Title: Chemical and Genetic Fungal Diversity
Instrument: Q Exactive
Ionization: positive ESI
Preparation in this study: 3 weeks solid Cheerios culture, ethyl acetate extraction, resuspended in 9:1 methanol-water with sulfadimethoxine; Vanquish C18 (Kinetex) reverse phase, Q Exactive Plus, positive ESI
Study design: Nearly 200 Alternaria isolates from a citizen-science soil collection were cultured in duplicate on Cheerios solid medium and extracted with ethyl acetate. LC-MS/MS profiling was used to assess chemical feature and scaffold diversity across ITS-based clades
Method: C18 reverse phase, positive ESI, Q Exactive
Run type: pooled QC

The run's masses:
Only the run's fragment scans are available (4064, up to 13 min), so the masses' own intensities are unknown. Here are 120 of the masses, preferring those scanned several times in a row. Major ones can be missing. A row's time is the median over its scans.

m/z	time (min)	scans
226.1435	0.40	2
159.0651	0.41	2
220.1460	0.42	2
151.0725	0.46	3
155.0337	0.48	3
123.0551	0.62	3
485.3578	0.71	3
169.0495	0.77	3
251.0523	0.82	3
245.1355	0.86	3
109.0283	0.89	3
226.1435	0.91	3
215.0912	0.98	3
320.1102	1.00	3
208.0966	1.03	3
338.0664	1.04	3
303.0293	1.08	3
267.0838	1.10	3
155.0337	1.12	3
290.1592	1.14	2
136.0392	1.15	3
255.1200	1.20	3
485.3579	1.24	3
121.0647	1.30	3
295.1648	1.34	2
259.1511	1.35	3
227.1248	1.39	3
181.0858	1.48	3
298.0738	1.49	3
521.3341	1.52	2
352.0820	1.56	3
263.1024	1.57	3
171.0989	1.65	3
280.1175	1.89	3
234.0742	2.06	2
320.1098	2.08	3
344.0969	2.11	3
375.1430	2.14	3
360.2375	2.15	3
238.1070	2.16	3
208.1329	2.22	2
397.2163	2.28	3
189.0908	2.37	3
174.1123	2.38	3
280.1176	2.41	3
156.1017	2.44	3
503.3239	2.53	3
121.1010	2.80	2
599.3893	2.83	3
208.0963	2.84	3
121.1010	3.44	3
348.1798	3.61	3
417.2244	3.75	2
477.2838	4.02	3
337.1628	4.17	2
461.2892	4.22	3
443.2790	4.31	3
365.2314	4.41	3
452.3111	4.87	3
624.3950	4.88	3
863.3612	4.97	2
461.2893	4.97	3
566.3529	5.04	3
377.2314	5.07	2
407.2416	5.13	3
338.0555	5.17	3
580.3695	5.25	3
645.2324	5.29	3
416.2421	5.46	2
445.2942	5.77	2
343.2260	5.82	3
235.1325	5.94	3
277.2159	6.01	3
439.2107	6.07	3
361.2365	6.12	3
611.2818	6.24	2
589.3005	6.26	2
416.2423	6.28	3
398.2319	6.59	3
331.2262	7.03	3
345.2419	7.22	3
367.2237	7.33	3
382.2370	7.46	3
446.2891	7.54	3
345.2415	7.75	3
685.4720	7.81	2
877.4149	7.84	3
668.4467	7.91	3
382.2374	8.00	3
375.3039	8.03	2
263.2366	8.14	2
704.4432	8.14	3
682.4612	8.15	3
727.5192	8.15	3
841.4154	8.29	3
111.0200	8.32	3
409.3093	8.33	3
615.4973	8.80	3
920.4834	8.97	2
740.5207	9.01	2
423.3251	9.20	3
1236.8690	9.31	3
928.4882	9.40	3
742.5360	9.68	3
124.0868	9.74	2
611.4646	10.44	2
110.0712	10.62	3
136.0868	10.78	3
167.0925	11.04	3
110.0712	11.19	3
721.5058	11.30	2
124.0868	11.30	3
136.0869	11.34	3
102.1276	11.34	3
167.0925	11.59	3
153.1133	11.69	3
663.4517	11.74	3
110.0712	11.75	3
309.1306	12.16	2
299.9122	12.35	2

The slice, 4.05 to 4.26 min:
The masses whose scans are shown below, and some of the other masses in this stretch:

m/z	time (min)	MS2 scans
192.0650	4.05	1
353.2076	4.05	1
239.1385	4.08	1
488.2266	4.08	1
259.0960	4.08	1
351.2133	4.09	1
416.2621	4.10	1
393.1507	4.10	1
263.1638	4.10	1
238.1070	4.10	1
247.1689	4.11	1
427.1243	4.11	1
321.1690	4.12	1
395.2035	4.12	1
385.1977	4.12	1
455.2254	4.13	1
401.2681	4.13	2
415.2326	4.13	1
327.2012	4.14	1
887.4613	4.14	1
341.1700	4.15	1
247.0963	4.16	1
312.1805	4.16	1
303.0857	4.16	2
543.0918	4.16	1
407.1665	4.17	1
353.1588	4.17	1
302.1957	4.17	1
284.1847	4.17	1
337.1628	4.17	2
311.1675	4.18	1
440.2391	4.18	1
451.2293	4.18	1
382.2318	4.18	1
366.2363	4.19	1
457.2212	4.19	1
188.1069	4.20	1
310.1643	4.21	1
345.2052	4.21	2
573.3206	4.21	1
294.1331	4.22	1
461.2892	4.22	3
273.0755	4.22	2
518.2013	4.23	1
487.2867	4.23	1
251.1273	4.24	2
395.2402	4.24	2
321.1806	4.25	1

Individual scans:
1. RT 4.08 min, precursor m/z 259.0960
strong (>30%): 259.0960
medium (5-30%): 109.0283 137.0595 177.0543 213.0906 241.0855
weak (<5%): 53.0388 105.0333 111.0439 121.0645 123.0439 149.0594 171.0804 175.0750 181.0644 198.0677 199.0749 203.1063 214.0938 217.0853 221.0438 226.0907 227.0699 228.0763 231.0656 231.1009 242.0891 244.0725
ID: Ion formula C15H15O4+; adduct and structure open. Confidence 1.00.
Assigned peaks:
  259.0960 C15H15O4+ (precursor)
  241.0855 C15H13O3+ (loss of H2O)
  231.1009 C14H15O3+ (loss of CO)
  231.0656 C13H11O4+ (loss of C2H4)
  227.0699 C14H11O3+ (loss of CH4O)
  217.0853 C13H13O3+ (loss of C2H2O)
  213.0906 C14H13O2+ (loss of CH2O2)
  203.1063 C13H15O2+ (loss of C2O2)
  199.0749 C13H11O2+ (loss of C2H4O2)
  198.0677 C13H10O2+•
  181.0644 C13H9O+ (loss of C2H6O3)
  177.0543 C10H9O3+ (loss of C5H6O)
  175.0750 C11H11O2+ (loss of C4H4O2)
  171.0804 C12H11O+ (loss of C3H4O3)
  149.0594 C9H9O2+ (loss of C6H6O2)
  137.0595 C8H9O2+ (loss of C7H6O2)
  123.0439 C7H7O2+ (loss of C8H8O2)
  121.0645 C8H9O+ (loss of C7H6O3)
  111.0439 C6H7O2+ (loss of C9H8O2)
  109.0283 C6H5O2+ (loss of C9H10O2)
  105.0333 C7H5O+ (loss of C8H10O3)
  53.0388 C4H5+

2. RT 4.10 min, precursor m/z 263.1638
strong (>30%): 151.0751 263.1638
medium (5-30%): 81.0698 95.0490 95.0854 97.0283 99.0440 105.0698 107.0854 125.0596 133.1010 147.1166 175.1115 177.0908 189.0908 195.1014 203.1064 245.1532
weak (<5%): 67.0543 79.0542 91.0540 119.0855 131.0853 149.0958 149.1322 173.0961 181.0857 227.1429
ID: Ion formula C16H23O3+; adduct and structure open. Confidence 1.00.
Assigned peaks:
  263.1638 C16H23O3+ (precursor)
  245.1532 C16H21O2+ (loss of H2O)
  227.1429 C16H19O+ (loss of 2 H2O)
  203.1064 C13H15O2+ (loss of C3H8O)
  195.1014 C11H15O3+ (loss of C5H8)
  189.0908 C12H13O2+ (loss of C4H10O)
  181.0857 C10H13O3+ (loss of C6H10)
  177.0908 C11H13O2+ (loss of C5H10O)
  175.1115 C12H15O+ (loss of C4H8O2)
  173.0961 C12H13O+ (loss of C4H10O2)
  151.0751 C9H11O2+ (loss of C7H12O)
  149.1322 C11H17+ (loss of C5H6O3)
  149.0958 C10H13O+ (loss of C6H10O2)
  147.1166 C11H15+ (loss of C5H8O3)
  133.1010 C10H13+ (loss of C6H10O3)
  131.0853 C10H11+ (loss of C6H12O3)
  125.0596 C7H9O2+ (loss of C9H14O)
  119.0855 C9H11+ (loss of C7H12O3)
  107.0854 C8H11+ (loss of C8H12O3)
  105.0698 C8H9+ (loss of C8H14O3)
  99.0440 C5H7O2+ (loss of C11H16O)
  97.0283 C5H5O2+ (loss of C11H18O)
  95.0854 C7H11+ (loss of C9H12O3)
  95.0490 C6H7O+ (loss of C10H16O2)
  91.0540 C7H7+ (loss of C9H16O3)
  81.0698 C6H9+ (loss of C10H14O3)
  79.0542 C6H7+ (loss of C10H16O3)
  67.0543 C5H7+ (loss of C11H16O3)

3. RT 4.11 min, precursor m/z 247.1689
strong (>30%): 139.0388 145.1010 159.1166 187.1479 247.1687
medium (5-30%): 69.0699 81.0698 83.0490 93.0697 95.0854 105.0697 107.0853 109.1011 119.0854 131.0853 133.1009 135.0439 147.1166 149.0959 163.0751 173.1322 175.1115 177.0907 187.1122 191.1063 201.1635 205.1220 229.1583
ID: Ion formula C16H23O2+; adduct and structure open. Confidence 1.00.
Assigned peaks:
  247.1687 C16H23O2+ (precursor)
  229.1583 C16H21O+ (loss of H2O)
  205.1220 C13H17O2+ (loss of C3H6)
  201.1635 C15H21+ (loss of CH2O2)
  191.1063 C12H15O2+ (loss of C4H8)
  187.1479 C14H19+ (loss of C2H4O2)
  187.1122 C13H15O+ (loss of C3H8O)
  177.0907 C11H13O2+ (loss of C5H10)
  175.1115 C12H15O+ (loss of C4H8O)
  173.1322 C13H17+ (loss of C3H6O2)
  163.0751 C10H11O2+ (loss of C6H12)
  159.1166 C12H15+ (loss of C4H8O2)
  149.0959 C10H13O+ (loss of C6H10O)
  147.1166 C11H15+ (loss of C5H8O2)
  145.1010 C11H13+ (loss of C5H10O2)
  135.0439 C8H7O2+ (loss of C8H16)
  133.1009 C10H13+ (loss of C6H10O2)
  131.0853 C10H11+ (loss of C6H12O2)
  119.0854 C9H11+ (loss of C7H12O2)
  109.1011 C8H13+ (loss of C8H10O2)
  107.0853 C8H11+ (loss of C8H12O2)
  105.0697 C8H9+ (loss of C8H14O2)
  95.0854 C7H11+ (loss of C9H12O2)
  93.0697 C7H9+ (loss of C9H14O2)
  83.0490 C5H7O+ (loss of C11H16O)
  81.0698 C6H9+ (loss of C10H14O2)
  69.0699 C5H9+ (loss of C11H14O2)

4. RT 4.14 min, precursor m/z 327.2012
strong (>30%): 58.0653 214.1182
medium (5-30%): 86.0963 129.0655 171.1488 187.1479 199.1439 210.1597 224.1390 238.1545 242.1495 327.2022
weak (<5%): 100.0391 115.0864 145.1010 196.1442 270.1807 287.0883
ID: Likely formula C15H26N4O4 ([M+H]+, ion C15H27N4O4+). Confidence 0.99. Class: Carboxylic acids and derivatives.
Assigned peaks:
  327.2022 C15H27N4O4+ (precursor)
  270.1807 C13H24N3O3+ (loss of C2H3NO)
  242.1495 C11H20N3O3+ (loss of C4H7NO)
  238.1545 C12H20N3O2+ (loss of C3H7NO2)
  224.1390 C11H18N3O2+ (loss of C4H9NO2)
  214.1182 C9H16N3O3+ (loss of C6H11NO)
  210.1597 C11H20N3O+ (loss of C4H7NO3)
  199.1439 C10H19N2O2+ (loss of C5H8N2O2)
  171.1488 C9H19N2O+ (loss of C6H8N2O3)
  129.0655 C5H9N2O2+ (loss of C10H18N2O2)
  86.0963 C5H12N+
  58.0653 C3H8N+

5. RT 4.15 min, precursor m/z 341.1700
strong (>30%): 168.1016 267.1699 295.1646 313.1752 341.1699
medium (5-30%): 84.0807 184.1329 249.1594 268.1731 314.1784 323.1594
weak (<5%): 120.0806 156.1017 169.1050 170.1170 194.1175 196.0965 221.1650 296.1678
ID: Ion formula C16H25N2O6+; adduct and structure open. Confidence 0.99.
Assigned peaks:
  341.1699 C16H25N2O6+ (precursor)
  323.1594 C16H23N2O5+ (loss of H2O)
  313.1752 C15H25N2O5+ (loss of CO)
  295.1646 C15H23N2O4+ (loss of CH2O2)
  267.1699 C14H23N2O3+ (loss of C2H2O3)
  249.1594 C14H21N2O2+ (loss of C2H4O4)
  221.1650 C13H21N2O+ (loss of C3H4O5)
  196.0965 C10H14NO3+ (loss of C6H11NO3)
  184.1329 C10H18NO2+ (loss of C6H7NO4)
  170.1170 C9H16NO2+ (loss of C7H9NO4)
  168.1016 C9H14NO2+ (loss of C7H11NO4)
  84.0807 C5H10N+

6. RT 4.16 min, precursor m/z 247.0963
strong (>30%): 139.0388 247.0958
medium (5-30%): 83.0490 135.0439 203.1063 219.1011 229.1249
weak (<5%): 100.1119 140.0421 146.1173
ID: Ion formula C14H15O4+; adduct and structure open. Confidence 1.00.
Assigned peaks:
  247.0958 C14H15O4+ (precursor)
  219.1011 C13H15O3+ (loss of CO)
  203.1063 C13H15O2+ (loss of CO2)
  139.0388 C7H7O3+ (loss of C7H8O)
  135.0439 C8H7O2+ (loss of C6H8O2)
  83.0490 C5H7O+ (loss of C9H8O3)
Ranked candidates:
  0.07 COc1cc(-c2c(C)cccc2O)oc(=O)c1C as [M+H]+ (in silico)
  0.06 Infectopyrone, COc1cc(C(C)=CC(C)=CC(=O)O)oc(=O)c1C as [M+H-H2O]+
  0.03 COc1cc(=O)oc(C=CC=CC=CC=O)c1C as [M+H]+ (in silico)
  0.84 not listed

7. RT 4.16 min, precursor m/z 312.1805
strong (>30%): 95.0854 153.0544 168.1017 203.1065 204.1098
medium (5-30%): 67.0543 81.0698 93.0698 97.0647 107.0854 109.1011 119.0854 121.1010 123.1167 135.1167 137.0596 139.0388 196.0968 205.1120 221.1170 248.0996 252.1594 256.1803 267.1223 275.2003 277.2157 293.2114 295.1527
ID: Tentative composition C16H26NO5+. This scan alone may not settle the call. Confidence 0.87.
Assigned peaks:
  295.1527 C16H23O5+ (loss of NH3)
  267.1223 C14H19O5+ (loss of C2H7N)
  252.1594 C14H22NO3+ (loss of C2H4O2)
  221.1170 C13H17O3+ (loss of C3H9NO2)
  203.1065 C13H15O2+
  196.0968 C10H14NO3+ (loss of C6H12O2)
  168.1017 C9H14NO2+ (loss of C7H12O3)
  153.0544 C8H9O3+ (loss of C8H17NO2)
  139.0388 C7H7O3+ (loss of C9H19NO2)
  137.0596 C8H9O2+ (loss of C8H17NO3)
  135.1167 C10H15+ (loss of C6H11NO5)
  123.1167 C9H15+ (loss of C7H11NO5)
  121.1010 C9H13+ (loss of C7H13NO5)
  119.0854 C9H11+ (loss of C7H15NO5)
  109.1011 C8H13+
  107.0854 C8H11+
  97.0647 C6H9O+
  95.0854 C7H11+
  93.0698 C7H9+
  81.0698 C6H9+
  67.0543 C5H7+

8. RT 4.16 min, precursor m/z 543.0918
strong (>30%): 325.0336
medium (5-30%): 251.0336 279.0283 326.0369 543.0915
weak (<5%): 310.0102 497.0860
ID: Tentative formulas, best first: C29H19O11+, score 0.88.

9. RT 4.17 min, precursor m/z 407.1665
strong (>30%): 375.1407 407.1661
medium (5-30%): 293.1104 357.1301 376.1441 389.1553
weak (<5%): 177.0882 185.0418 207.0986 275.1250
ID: Likely formula C19H28O8 ([M+Na]+, ion C19H28NaO8+). Confidence 0.98.
Assigned peaks:
  407.1661 C19H28NaO8+ (precursor)
  389.1553 C19H26NaO7+ (loss of H2O)
  375.1407 C18H24NaO7+ (loss of CH4O)
  275.1250 C14H20NaO4+ (loss of C5H8O4)
  207.0986 C10H16NaO3+
  177.0882 C9H14NaO2+

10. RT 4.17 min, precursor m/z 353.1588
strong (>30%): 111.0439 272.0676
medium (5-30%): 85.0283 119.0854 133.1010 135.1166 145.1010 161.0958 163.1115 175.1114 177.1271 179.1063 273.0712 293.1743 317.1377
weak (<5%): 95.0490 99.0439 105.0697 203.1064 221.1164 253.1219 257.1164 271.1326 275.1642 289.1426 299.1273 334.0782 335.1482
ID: Likely formula C18H24O7 ([M+H]+, ion C18H25O7+).

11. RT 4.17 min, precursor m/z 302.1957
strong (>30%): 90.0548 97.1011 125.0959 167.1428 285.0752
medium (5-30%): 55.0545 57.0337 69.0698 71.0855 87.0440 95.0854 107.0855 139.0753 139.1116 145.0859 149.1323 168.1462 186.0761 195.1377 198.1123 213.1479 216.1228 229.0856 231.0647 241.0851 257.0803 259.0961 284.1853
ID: Likely formula C15H27NO5 ([M+H]+, ion C15H28NO5+). Confidence 0.97. Class: Carboxylic acids and derivatives.
Assigned peaks:
  284.1853 C15H26NO4+ (loss of H2O)
  216.1228 C10H18NO4+ (loss of C5H10O)
  213.1479 C12H21O3+ (loss of C3H7NO2)
  198.1123 C10H16NO3+ (loss of C5H12O2)
  195.1377 C12H19O2+ (loss of C3H9NO3)
  186.0761 C8H12NO4+ (loss of C7H16O)
  167.1428 C11H19O+ (loss of C4H9NO4)
  149.1323 C11H17+ (loss of C4H11NO5)
  145.0859 C7H13O3+ (loss of C8H15NO2)
  139.1116 C9H15O+ (loss of C6H13NO4)
  139.0753 C8H11O2+ (loss of C7H17NO3)
  125.0959 C8H13O+ (loss of C7H15NO4)
  107.0855 C8H11+ (loss of C7H17NO5)
  97.1011 C7H13+
  95.0854 C7H11+
  90.0548 C3H8NO2+
  87.0440 C4H7O2+
  71.0855 C5H11+
  69.0698 C5H9+
  57.0337 C3H5O+
  55.0545 C4H7+

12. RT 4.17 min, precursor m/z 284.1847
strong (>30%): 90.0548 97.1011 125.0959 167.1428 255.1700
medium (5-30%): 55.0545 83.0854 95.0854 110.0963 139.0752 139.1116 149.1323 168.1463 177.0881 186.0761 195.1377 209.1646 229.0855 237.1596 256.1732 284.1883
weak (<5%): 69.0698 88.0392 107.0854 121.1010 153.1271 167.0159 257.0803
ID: Appears at about the same time as scan 11, and together they fit one molecule, C15H27NO5, as [M+H]+ there and [M+H-H2O]+ here. The ion is then C15H26NO4+.
Assigned peaks:
  284.1883 C15H26NO4+ (precursor)
  195.1377 C12H19O2+ (loss of C3H7NO2)
  186.0761 C8H12NO4+ (loss of C7H14)
  167.1428 C11H19O+ (loss of C4H7NO3)
  153.1271 C10H17O+ (loss of C5H9NO3)
  149.1323 C11H17+ (loss of C4H9NO4)
  139.1116 C9H15O+ (loss of C6H11NO3)
  139.0752 C8H11O2+ (loss of C7H15NO2)
  125.0959 C8H13O+ (loss of C7H13NO3)
  121.1010 C9H13+ (loss of C6H13NO4)
  110.0963 C7H12N+ (loss of C8H14O4)
  107.0854 C8H11+ (loss of C7H15NO4)
  97.1011 C7H13+ (loss of C8H13NO4)
  95.0854 C7H11+ (loss of C8H15NO4)
  90.0548 C3H8NO2+ (loss of C12H18O2)
  88.0392 C3H6NO2+ (loss of C12H20O2)
  83.0854 C6H11+
  69.0698 C5H9+
  55.0545 C4H7+

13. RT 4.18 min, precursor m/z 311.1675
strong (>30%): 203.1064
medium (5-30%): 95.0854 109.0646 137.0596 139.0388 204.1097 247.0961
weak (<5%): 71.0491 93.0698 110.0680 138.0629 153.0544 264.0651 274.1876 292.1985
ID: Likely formula C16H20O5 ([M+NH4]+, ion C16H24NO5+). What was isolated is the M+1 isotope of that ion. Confidence 0.71.

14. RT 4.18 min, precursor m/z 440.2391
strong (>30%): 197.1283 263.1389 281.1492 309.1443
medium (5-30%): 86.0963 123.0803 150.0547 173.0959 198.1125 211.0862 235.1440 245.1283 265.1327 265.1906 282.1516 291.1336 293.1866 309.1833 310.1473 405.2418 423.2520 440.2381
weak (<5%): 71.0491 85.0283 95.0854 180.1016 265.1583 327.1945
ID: Small ions: 123.0803 C8H11O+, 86.0963 C5H12N+.

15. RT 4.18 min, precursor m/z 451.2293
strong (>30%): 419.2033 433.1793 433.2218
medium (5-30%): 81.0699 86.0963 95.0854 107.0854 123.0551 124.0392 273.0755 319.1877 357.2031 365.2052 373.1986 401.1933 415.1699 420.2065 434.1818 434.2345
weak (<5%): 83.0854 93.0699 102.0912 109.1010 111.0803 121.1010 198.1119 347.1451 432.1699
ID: Losses from the precursor: CH4O to 419.2033. Small ions: 124.0392 C6H6NO2+, 123.0551 C6H7N2O+, 107.0854 C8H11+, 95.0854 C7H11+, 86.0963 C5H12N+, 81.0699 C6H9+.

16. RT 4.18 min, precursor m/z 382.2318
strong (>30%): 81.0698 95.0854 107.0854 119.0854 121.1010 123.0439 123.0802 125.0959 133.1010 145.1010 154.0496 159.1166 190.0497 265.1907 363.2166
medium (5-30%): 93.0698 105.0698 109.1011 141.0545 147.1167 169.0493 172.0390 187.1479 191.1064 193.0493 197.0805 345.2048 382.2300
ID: Small ions: 169.0493 C8H9O4+, 159.1166 C12H15+, 154.0496 C7H8NO3+, 147.1167 C11H15+, 145.1010 C11H13+, 141.0545 C7H9O3+, 133.1010 C10H13+, 125.0959 C8H13O+, 123.0802 C8H11O+, 123.0439 C7H7O2+, 121.1010 C9H13+, 119.0854 C9H11+, 109.1011 C8H13+, 107.0854 C8H11+, 105.0698 C8H9+, 95.0854 C7H11+, 93.0698 C7H9+, 81.0698 C6H9+.

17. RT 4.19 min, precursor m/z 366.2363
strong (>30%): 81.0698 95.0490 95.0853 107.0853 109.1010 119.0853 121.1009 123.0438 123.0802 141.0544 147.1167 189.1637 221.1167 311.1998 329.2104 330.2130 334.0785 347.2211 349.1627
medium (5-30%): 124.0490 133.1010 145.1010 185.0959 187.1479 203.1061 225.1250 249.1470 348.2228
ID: Tentative composition C21H33O5+. What was isolated is the M+1 isotope of that ion. Confidence 0.84.

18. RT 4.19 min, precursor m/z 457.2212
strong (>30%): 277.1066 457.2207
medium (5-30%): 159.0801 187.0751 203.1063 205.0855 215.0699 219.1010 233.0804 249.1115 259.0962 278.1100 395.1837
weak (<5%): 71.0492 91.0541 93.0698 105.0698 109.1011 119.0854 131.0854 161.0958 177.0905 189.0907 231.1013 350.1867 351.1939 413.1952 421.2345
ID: Ion formula C26H33O7+; adduct and structure open. This scan alone may not settle the call. Confidence 0.97.
Assigned peaks:
  457.2207 C26H33O7+ (precursor)
  413.1952 C24H29O6+ (loss of C2H4O)
  395.1837 C24H27O5+ (loss of C2H6O2)
  277.1066 C15H17O5+ (loss of C11H16O2)
  259.0962 C15H15O4+ (loss of C11H18O3)
  249.1115 C14H17O4+
  233.0804 C13H13O4+
  231.1013 C14H15O3+
  219.1010 C13H15O3+
  215.0699 C13H11O3+
  205.0855 C12H13O3+
  203.1063 C13H15O2+
  187.0751 C12H11O2+
  161.0958 C11H13O+
  159.0801 C11H11O+
  131.0854 C10H11+
  119.0854 C9H11+

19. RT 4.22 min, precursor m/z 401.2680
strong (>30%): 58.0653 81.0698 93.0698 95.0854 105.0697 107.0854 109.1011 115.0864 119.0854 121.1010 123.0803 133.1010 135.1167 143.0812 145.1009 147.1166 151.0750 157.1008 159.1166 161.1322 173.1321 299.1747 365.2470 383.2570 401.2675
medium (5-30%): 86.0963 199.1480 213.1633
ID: Losses from the precursor: H2O to 383.2570, 2 H2O to 365.2470. Small ions: 173.1321 C13H17+, 161.1322 C12H17+, 159.1166 C12H15+, 157.1008 C12H13+, 147.1166 C11H15+, 145.1009 C11H13+, 143.0812 C6H11N2O2+, 135.1167 C10H15+, 133.1010 C10H13+, 123.0803 C8H11O+, 121.1010 C9H13+, 119.0854 C9H11+, 115.0864 C5H11N2O+, 109.1011 C8H13+, 107.0854 C8H11+, 105.0697 C8H9+, 95.0854 C7H11+, 93.0698 C7H9+, 86.0963 C5H12N+, 81.0698 C6H9+, 58.0653 C3H8N+.

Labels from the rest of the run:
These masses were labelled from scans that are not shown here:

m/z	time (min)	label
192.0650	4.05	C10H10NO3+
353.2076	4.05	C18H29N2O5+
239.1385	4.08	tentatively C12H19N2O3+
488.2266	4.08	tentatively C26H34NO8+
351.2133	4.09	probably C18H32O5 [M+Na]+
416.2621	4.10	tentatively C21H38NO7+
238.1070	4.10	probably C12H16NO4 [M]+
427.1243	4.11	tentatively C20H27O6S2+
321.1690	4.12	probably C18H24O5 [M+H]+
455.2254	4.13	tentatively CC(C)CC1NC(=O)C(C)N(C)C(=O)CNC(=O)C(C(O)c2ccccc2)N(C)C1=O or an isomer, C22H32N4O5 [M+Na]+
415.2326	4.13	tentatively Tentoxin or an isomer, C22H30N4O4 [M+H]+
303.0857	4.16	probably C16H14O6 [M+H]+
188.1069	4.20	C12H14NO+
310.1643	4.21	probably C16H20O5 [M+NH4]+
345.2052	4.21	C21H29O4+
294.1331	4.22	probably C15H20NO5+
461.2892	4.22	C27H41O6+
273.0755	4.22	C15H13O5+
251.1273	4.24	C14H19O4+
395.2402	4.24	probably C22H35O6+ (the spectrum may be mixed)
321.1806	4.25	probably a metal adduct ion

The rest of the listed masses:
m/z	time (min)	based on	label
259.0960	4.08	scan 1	C15H15O4+
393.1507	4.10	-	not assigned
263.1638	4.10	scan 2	C16H23O3+
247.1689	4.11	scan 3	C16H23O2+
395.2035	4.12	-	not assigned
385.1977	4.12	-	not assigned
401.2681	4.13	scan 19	not assigned
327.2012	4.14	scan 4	probably C15H26N4O4 [M+H]+
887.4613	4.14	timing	probably [2M+Na]+ of the molecule that gives 455.2254 (C22H32N4O5)
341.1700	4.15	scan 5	C16H25N2O6+
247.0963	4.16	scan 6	C14H15O4+
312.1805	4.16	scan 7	tentatively C16H26NO5+
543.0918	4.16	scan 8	not assigned
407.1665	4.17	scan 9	probably C19H28O8 [M+Na]+
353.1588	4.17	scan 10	probably C18H24O7 [M+H]+
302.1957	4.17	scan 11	probably C15H27NO5 [M+H]+
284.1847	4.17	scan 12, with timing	probably [M+H-H2O]+ of the molecule that gives 302.1957 (C15H27NO5)
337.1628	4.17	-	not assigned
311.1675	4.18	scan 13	perhaps an isotope peak of C16H24NO5+
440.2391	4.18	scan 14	not assigned
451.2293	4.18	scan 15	not assigned
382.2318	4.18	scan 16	not assigned
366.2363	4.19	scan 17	perhaps an isotope peak of C21H33O5+
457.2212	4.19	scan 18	probably C26H33O7+
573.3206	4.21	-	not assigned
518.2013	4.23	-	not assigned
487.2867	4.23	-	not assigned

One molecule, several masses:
- At 4.13 min, 2 masses probably come from one molecule, tentatively CC(C)CC1NC(=O)C(C)N(C)C(=O)CNC(=O)C(C(O)c2ccccc2)N(C)C1=O or an isomer (C22H32N4O5): 455.2254 [M+Na]+ and 887.4613 [2M+Na]+.
- At 4.17 min, 2 masses probably come from one molecule, C15H27NO5: 302.1957 [M+H]+ and 284.1847 [M+H-H2O]+.